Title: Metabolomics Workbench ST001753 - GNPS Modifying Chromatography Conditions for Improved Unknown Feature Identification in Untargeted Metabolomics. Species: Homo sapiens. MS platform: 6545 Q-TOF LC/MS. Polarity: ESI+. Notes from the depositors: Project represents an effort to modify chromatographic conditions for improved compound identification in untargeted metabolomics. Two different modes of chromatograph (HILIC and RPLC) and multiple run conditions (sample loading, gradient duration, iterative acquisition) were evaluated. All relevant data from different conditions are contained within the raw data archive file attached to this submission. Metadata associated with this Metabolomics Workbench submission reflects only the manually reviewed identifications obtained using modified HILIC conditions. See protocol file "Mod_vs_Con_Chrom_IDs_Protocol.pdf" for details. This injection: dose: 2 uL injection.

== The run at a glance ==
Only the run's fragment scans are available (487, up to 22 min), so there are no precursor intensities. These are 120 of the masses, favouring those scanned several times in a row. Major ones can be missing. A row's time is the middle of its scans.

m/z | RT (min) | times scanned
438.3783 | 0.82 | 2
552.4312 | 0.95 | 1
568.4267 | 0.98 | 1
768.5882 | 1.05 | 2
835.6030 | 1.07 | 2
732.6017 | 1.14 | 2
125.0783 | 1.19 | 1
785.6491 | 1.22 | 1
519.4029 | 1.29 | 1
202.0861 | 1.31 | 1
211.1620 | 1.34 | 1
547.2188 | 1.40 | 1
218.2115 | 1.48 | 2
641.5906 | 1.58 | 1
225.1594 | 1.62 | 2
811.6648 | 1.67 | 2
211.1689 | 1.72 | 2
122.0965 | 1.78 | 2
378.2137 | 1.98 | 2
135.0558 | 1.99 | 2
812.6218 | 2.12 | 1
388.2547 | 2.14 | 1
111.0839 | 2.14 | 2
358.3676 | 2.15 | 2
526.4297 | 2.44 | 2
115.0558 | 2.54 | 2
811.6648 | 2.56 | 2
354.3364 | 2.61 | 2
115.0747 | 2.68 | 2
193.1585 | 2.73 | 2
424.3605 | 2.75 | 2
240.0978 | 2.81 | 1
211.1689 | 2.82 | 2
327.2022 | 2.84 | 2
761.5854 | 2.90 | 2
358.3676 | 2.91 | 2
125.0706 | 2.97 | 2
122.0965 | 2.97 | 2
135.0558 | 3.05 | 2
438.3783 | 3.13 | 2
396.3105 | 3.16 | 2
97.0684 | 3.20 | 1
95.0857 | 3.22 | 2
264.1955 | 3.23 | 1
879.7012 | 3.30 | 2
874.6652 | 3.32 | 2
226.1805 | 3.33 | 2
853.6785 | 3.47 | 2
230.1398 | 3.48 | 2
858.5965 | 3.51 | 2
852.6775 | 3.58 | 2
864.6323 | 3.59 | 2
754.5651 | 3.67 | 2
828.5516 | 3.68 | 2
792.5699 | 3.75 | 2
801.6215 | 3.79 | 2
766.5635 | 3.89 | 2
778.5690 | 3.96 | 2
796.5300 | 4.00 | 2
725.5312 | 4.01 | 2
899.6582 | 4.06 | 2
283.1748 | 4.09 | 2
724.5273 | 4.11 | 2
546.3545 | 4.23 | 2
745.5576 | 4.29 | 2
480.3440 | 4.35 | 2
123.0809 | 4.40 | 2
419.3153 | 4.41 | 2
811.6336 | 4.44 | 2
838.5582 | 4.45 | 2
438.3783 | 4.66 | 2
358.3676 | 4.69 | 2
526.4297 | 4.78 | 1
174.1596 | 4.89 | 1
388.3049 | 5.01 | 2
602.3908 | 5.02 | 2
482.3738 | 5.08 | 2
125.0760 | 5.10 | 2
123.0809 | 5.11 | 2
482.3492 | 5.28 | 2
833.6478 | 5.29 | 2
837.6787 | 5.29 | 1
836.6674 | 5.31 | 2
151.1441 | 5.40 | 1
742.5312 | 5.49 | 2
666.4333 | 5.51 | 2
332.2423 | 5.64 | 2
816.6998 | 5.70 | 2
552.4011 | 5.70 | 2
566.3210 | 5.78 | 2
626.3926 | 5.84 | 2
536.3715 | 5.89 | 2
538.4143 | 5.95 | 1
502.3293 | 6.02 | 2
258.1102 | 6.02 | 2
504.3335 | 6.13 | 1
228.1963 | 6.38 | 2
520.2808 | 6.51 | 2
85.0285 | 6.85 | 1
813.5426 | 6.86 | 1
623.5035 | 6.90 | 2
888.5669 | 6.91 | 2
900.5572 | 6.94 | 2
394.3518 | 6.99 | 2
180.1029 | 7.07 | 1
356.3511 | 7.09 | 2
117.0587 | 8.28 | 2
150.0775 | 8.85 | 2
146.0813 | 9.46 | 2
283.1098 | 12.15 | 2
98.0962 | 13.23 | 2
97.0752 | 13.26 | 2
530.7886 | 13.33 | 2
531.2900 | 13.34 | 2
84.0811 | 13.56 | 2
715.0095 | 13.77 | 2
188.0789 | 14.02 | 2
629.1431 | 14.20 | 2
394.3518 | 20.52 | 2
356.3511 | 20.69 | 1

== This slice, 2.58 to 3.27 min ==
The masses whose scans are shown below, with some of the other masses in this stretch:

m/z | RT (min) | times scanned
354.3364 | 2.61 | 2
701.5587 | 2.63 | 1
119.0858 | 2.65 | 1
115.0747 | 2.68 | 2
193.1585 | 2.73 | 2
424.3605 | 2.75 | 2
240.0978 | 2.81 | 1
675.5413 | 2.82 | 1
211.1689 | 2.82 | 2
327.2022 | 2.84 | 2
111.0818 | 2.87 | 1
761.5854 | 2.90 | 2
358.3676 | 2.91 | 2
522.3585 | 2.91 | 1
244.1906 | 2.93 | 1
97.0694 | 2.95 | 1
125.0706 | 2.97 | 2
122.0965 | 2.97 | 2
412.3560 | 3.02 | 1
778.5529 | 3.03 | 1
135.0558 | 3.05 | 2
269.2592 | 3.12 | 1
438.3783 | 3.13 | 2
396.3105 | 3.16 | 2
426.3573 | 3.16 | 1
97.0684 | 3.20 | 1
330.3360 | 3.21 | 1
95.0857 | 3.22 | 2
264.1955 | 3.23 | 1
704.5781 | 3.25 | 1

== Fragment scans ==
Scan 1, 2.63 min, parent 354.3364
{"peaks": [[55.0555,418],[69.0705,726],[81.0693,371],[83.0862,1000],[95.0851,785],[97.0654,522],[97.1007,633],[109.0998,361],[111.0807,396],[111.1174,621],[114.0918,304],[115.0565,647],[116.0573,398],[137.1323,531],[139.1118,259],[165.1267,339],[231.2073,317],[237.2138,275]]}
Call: Ion formula probably C22H44NO2+.
Fragment ions:
  69.0705 C5H9+
  81.0693 C6H9+
  83.0862 C6H11+
  95.0851 C7H11+
  97.0654 C6H9O+
  97.1007 C7H13+
  111.0807 C7H11O+
  111.1174 C8H15+
  114.0918 C6H12NO+
  137.1323 C10H17+
  139.1118 C9H15O+
  165.1267 C11H17O+

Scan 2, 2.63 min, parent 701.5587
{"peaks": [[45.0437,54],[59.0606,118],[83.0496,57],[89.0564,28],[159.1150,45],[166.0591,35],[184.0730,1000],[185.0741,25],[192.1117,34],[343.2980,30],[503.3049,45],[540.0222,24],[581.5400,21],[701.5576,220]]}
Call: Fragments are those of a sphingomyelin. Mass fits SM 34:2;O2, C39H77N2O6P, as [M+H]+. Only the total of carbons and double bonds is known.
Fragment ions:
  59.0606 C2H7N2+
  83.0496 C5H7O+
  184.0730 C5H15NO4P+
  701.5576 C39H78N2O6P+ (precursor)

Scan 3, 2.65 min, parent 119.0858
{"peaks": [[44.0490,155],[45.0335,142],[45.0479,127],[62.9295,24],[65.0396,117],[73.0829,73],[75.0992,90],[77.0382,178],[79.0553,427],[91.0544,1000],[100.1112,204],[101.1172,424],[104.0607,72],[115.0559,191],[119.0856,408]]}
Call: Ion formula probably C9H11+.
Fragment ions:
  65.0396 C5H5+
  77.0382 C6H5+
  79.0553 C6H7+
  91.0544 C7H7+
  119.0856 C9H11+ (precursor)

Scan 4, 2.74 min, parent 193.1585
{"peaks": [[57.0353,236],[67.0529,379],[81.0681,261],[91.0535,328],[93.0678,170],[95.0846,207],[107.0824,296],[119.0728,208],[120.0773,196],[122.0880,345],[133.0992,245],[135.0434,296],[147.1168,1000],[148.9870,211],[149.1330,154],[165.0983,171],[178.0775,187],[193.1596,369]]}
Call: Likely formula C13H20O ([M+H]+, ion C13H21O+). Much of the strong signal is not assigned to this ion.

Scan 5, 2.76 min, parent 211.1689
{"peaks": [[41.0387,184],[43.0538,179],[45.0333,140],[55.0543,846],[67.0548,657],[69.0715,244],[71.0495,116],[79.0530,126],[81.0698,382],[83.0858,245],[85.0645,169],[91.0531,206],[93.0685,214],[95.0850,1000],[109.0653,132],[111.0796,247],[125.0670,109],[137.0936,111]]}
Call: The ion is C13H23O2+.
Fragment ions:
  41.0387 C3H5+
  43.0538 C3H7+
  45.0333 C2H5O+
  55.0543 C4H7+
  67.0548 C5H7+
  71.0495 C4H7O+
  79.0530 C6H7+
  81.0698 C6H9+
  83.0858 C6H11+
  85.0645 C5H9O+
  91.0531 C7H7+
  93.0685 C7H9+
  95.0850 C7H11+
  109.0653 C7H9O+
  111.0796 C7H11O+

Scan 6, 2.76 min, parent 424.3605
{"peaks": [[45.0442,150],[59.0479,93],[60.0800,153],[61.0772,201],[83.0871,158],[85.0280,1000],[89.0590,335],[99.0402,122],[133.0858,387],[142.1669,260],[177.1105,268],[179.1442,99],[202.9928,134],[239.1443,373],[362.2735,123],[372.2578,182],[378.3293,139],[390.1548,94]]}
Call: Small ions: 89.0590 C4H9O2+, 85.0280 C4H5O2+, 60.0800 C3H10N+, 59.0479 C3H7O+. Often a marker: 89.0590 (polyethylene glycol unit), 85.0280 (the acylcarnitine marker); isomers are possible. Formula: undetermined. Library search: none.

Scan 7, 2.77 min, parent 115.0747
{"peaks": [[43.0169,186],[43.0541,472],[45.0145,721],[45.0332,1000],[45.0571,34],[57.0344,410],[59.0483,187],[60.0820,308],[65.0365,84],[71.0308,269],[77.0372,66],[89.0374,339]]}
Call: Small ions: 59.0483 C3H7O+, 57.0344 C3H5O+, 45.0332 C2H5O+, 43.0541 C3H7+, 43.0169 C2H3O+. Formula: undetermined. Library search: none.

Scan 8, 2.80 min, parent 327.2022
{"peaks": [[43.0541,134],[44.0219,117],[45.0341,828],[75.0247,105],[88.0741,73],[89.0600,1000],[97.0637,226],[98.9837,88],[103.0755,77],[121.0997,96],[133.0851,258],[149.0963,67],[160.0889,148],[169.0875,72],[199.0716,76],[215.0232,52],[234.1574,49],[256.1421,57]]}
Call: [M+H]+ of C14H30O8; best candidate, uncertain: heptaethylene glycol, OCCOCCOCCOCCOCCOCCOCCO.
Fragment ions:
  43.0541 C3H7+
  45.0341 C2H5O+
  89.0600 C4H9O2+
  97.0637 C6H9O+
  103.0755 C5H11O2+
  133.0851 C6H13O3+
  149.0963 C10H13O+
  160.0889 C11H12O+•
Candidates for C14H30O8 [M+H]+, with the chance of each:
  heptaethylene glycol, OCCOCCOCCOCCOCCOCCOCCO, p=0.61
  something else, p=0.39

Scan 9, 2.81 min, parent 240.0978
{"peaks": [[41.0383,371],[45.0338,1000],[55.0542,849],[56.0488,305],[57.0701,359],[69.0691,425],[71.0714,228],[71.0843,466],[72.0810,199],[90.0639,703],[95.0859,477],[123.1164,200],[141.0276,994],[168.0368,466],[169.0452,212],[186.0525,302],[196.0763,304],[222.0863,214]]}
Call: Mass differences fit H2O to 222.0863. Small ions: 72.0810 C4H10N+, 71.0843 C5H11+, 69.0691 C5H9+, 57.0701 C4H9+, 56.0488 C3H6N+, 55.0542 C4H7+, 45.0338 C2H5O+, 41.0383 C3H5+. Formula: undetermined. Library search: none.

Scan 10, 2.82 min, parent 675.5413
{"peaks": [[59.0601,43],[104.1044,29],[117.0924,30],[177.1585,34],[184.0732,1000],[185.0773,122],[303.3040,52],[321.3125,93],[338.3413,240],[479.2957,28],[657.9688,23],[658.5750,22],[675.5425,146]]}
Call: Level 3: SM 32:1;O2 | C37H75N2O6P | [M+H]+.
Fragment ions:
  59.0601 C2H7N2+
  184.0732 C5H15NO4P+
  303.3040 C22H39+
  321.3125 C22H41O+
  338.3413 C22H44NO+
  675.5425 C37H76N2O6P+ (precursor)

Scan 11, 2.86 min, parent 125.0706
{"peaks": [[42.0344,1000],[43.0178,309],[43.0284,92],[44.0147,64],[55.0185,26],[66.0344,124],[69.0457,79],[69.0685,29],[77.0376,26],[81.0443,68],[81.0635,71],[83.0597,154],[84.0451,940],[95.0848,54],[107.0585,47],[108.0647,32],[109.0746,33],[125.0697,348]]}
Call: Ion formula probably C6H9N2O+. A better scan would help confirm this.
Fragment ions:
  42.0344 C2H4N+
  43.0178 C2H3O+
  66.0344 C4H4N+
  69.0457 C3H5N2+
  81.0443 C4H5N2+
  83.0597 C4H7N2+
  84.0451 C4H6NO+
  125.0697 C6H9N2O+ (precursor)

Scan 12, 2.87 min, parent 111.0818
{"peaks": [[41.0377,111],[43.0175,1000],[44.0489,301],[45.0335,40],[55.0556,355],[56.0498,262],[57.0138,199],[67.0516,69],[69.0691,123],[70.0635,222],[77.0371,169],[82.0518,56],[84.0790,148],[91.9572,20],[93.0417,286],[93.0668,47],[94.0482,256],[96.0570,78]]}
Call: Small ions: 43.0175 C2H3O+. Formula: undetermined. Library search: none.

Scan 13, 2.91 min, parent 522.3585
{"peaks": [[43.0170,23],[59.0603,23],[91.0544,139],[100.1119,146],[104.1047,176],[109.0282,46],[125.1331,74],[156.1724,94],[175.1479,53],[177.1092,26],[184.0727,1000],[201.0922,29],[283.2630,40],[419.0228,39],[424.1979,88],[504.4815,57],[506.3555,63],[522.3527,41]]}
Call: Ion formula probably C26H53NO7P+. Likely class: Glycerophospholipids.
Fragment ions:
  91.0544 C7H7+
  100.1119 C6H14N+
  109.0282 C6H5O2+
  125.1331 C9H17+
  175.1479 C13H19+
  184.0727 C5H15NO4P+
  522.3527 C26H53NO7P+ (precursor)

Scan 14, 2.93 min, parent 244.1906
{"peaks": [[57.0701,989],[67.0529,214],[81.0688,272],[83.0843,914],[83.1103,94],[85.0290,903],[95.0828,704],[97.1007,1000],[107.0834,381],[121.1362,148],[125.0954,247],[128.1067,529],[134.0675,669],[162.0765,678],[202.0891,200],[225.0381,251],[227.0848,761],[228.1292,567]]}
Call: The ion is C13H26NO3+.
Fragment ions:
  57.0701 C4H9+
  67.0529 C5H7+
  81.0688 C6H9+
  83.0843 C6H11+
  85.0290 C4H5O2+
  97.1007 C7H13+
  125.0954 C8H13O+
  128.1067 C7H14NO+

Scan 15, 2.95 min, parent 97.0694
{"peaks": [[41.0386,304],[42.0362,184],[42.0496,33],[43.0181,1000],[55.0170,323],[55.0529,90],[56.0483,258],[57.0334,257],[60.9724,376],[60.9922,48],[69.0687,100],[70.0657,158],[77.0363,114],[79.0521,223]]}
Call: Formula: undetermined. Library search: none.

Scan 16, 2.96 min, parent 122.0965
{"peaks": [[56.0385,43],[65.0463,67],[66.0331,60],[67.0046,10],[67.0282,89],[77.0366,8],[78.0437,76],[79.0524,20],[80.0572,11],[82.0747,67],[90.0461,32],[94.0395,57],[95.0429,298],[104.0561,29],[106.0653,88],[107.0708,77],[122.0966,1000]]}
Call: Likely formula C8H11N ([M+H]+, ion C8H12N+).

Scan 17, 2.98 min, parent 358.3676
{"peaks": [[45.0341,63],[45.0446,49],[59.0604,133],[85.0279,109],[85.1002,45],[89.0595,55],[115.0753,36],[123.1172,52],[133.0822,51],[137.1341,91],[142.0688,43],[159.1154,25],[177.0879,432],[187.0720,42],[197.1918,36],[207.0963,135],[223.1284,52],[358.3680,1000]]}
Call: Small ions: 123.1172 C9H15+, 89.0595 C4H9O2+, 85.1002 C6H13+, 85.0279 C4H5O2+, 59.0604 C2H7N2+, 45.0341 C2H5O+. Formula: undetermined. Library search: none.

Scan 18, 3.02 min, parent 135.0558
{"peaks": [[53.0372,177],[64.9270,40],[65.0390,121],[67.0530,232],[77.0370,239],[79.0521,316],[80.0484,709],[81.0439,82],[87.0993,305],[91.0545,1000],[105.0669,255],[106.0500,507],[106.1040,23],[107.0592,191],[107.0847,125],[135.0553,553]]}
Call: Ion formula probably C7H7N2O+. This spectrum alone may not be enough to confirm it.

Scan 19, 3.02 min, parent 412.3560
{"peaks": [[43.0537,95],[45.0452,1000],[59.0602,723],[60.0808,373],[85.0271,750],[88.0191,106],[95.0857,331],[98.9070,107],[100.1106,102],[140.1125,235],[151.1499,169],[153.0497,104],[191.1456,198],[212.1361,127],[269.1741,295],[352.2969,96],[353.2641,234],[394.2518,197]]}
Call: Small ions: 95.0857 C7H11+, 60.0808 C3H10N+, 59.0602 C2H7N2+, 43.0537 C3H7+. Formula: undetermined. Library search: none.

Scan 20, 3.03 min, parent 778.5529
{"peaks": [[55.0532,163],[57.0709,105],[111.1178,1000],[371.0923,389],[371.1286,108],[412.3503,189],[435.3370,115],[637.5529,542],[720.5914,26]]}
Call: Small ions: 111.1178 C8H15+, 57.0709 C4H9+, 55.0532 C4H7+. Formula: undetermined. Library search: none.

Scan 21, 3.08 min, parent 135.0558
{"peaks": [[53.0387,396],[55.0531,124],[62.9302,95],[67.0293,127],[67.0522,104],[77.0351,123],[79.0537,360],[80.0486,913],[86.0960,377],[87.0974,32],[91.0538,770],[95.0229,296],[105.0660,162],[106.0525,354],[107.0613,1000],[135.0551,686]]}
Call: The ion is C7H7N2O+.
Fragment ions:
  53.0387 C4H5+
  67.0293 C3H3N2+
  79.0537 C6H7+
  80.0486 C5H6N+
  95.0229 C4H3N2O+
  106.0525 C6H6N2+•
  107.0613 C6H7N2+
  135.0551 C7H7N2O+ (precursor)

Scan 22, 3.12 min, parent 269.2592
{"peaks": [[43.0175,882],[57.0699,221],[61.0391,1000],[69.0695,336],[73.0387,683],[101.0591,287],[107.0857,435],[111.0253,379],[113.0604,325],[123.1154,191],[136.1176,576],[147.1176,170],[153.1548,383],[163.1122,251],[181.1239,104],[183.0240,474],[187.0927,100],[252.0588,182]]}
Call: Ion formula probably C16H33N2O+.
Fragment ions:
  43.0175 C2H3O+
  57.0699 C4H9+
  69.0695 C5H9+
  73.0387 C2H5N2O+
  107.0857 C8H11+
  147.1176 C11H15+

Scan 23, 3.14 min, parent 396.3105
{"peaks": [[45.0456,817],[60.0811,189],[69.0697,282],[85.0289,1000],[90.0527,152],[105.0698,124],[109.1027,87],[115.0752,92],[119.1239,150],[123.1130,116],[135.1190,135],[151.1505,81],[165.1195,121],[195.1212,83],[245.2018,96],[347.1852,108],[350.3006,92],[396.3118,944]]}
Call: The ion is C23H42NO4+.

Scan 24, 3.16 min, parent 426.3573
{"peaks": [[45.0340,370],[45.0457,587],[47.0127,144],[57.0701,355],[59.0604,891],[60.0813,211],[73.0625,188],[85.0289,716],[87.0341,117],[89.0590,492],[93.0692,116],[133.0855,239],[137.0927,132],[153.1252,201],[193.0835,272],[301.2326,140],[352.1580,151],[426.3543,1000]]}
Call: acylcarnitine; CAR 18:1; C25H47NO4; [M+H]+.
Fragment ions:
  45.0340 C2H5O+
  47.0127 CH3O2+
  57.0701 C4H9+
  60.0813 C3H10N+
  85.0289 C4H5O2+
  93.0692 C7H9+
  426.3543 C25H48NO4+ (precursor)

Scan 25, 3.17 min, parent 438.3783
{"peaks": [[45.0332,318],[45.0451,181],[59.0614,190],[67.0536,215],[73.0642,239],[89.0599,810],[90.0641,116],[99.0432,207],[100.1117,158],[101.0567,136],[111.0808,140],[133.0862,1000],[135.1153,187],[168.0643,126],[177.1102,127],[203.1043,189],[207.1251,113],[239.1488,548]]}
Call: [M+NH4]+ of C23H48O6; a weak lead is 2-[2-[2-[2-(2-tridecoxyethoxy)ethoxy]ethoxy]ethoxy]ethanol, CCCCCCCCCCCCCOCCOCCOCCOCCOCCO or something close to it.
Fragment ions:
  45.0332 C2H5O+
  67.0536 C5H7+
  73.0642 C4H9O+
  99.0432 C5H7O2+
  111.0808 C7H11O+
  239.1488 C10H23O6+
Candidates for C23H48O6 [M+NH4]+, with the chance of each:
  2-[2-[2-[2-(2-tridecoxyethoxy)ethoxy]ethoxy]ethoxy]ethanol, CCCCCCCCCCCCCOCCOCCOCCOCCOCCO, p=0.17
  CCCCCCCCCCCC(C)OCCOCCOCCOCCOCCO (in silico), p=0.05
  something else, p=0.78

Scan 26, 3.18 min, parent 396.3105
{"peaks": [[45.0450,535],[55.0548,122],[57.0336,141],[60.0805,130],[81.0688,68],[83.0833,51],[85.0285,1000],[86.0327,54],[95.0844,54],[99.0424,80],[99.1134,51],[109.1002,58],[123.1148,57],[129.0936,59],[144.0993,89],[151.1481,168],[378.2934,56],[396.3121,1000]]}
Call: The ion is C23H42NO4+. Likely class: Fatty Acyls.
Fragment ions:
  55.0548 C4H7+
  57.0336 C3H5O+
  60.0805 C3H10N+
  81.0688 C6H9+
  85.0285 C4H5O2+
  95.0844 C7H11+
  109.1002 C8H13+
  151.1481 C11H19+
  396.3121 C23H42NO4+ (precursor)

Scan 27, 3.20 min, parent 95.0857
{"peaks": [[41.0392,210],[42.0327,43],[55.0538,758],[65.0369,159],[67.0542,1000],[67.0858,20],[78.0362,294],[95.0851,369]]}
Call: The ion is C7H11+.
Fragment ions:
  41.0392 C3H5+
  55.0538 C4H7+
  67.0542 C5H7+
  95.0851 C7H11+ (precursor)

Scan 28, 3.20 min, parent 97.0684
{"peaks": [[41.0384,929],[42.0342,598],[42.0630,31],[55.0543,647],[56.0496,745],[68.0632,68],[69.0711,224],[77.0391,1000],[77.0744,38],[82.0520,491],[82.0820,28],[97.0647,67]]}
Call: Formula: undetermined. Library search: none.

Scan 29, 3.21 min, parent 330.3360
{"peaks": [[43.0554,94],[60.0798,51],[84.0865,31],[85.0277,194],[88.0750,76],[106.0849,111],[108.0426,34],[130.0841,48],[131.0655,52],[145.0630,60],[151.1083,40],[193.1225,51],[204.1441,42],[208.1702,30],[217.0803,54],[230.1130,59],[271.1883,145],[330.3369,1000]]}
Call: Ion formula probably C20H44NO2+.

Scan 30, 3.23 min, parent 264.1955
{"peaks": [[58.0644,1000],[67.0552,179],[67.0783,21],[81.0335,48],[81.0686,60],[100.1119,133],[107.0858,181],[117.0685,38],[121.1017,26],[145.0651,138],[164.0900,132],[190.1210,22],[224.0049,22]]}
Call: Likely formula C16H25NO2 ([M+H]+, ion C16H26NO2+). Likely class: Phenol ethers.
Fragment ions:
  58.0644 C3H8N+
  67.0552 C5H7+
  81.0335 C5H5O+
  81.0686 C6H9+
  100.1119 C6H14N+
  107.0858 C8H11+
  145.0651 C10H9O+

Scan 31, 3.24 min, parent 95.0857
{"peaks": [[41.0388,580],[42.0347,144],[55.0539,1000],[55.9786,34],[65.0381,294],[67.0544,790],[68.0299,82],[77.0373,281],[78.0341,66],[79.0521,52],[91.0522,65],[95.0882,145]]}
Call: The ion is C7H11+.
Fragment ions:
  41.0388 C3H5+
  55.0539 C4H7+
  65.0381 C5H5+
  67.0544 C5H7+

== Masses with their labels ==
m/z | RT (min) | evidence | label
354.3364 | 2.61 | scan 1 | tentatively C22H44NO2+
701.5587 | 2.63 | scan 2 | SM 34:2;O2, C39H77N2O6P [M+H]+
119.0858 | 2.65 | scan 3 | tentatively C9H11+
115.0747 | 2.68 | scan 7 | unknown
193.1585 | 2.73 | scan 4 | probably C13H20O [M+H]+ (the spectrum may be mixed)
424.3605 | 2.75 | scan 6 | unknown
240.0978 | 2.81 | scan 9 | unknown
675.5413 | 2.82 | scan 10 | SM 32:1;O2, C37H75N2O6P [M+H]+
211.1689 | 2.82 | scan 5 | C13H23O2+
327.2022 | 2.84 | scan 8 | tentatively heptaethylene glycol, C14H30O8 [M+H]+, usually a lab contaminant
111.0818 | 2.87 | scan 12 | unknown
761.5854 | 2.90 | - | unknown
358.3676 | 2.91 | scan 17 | unknown
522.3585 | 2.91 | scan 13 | tentatively C26H53NO7P+
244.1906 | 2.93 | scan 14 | C13H26NO3+
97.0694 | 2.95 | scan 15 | unknown
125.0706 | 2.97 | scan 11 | tentatively C6H9N2O+
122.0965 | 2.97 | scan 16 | probably C8H11N [M+H]+
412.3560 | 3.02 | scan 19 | unknown
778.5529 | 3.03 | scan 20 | unknown
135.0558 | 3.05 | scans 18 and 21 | tentatively C7H7N2O+
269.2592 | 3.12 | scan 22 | tentatively C16H33N2O+
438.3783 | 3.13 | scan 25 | tentatively 2-[2-[2-[2-(2-tridecoxyethoxy)ethoxy]ethoxy]ethoxy]ethanol or an isomer, C23H48O6 [M+NH4]+, usually a lab contaminant
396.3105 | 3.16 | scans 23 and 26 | probably C23H42NO4+
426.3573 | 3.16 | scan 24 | CAR 18:1, C25H47NO4 [M+H]+
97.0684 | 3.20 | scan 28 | unknown
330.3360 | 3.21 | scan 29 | tentatively C20H44NO2+
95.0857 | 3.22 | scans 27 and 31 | C7H11+
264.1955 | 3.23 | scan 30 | probably C16H25NO2 [M+H]+
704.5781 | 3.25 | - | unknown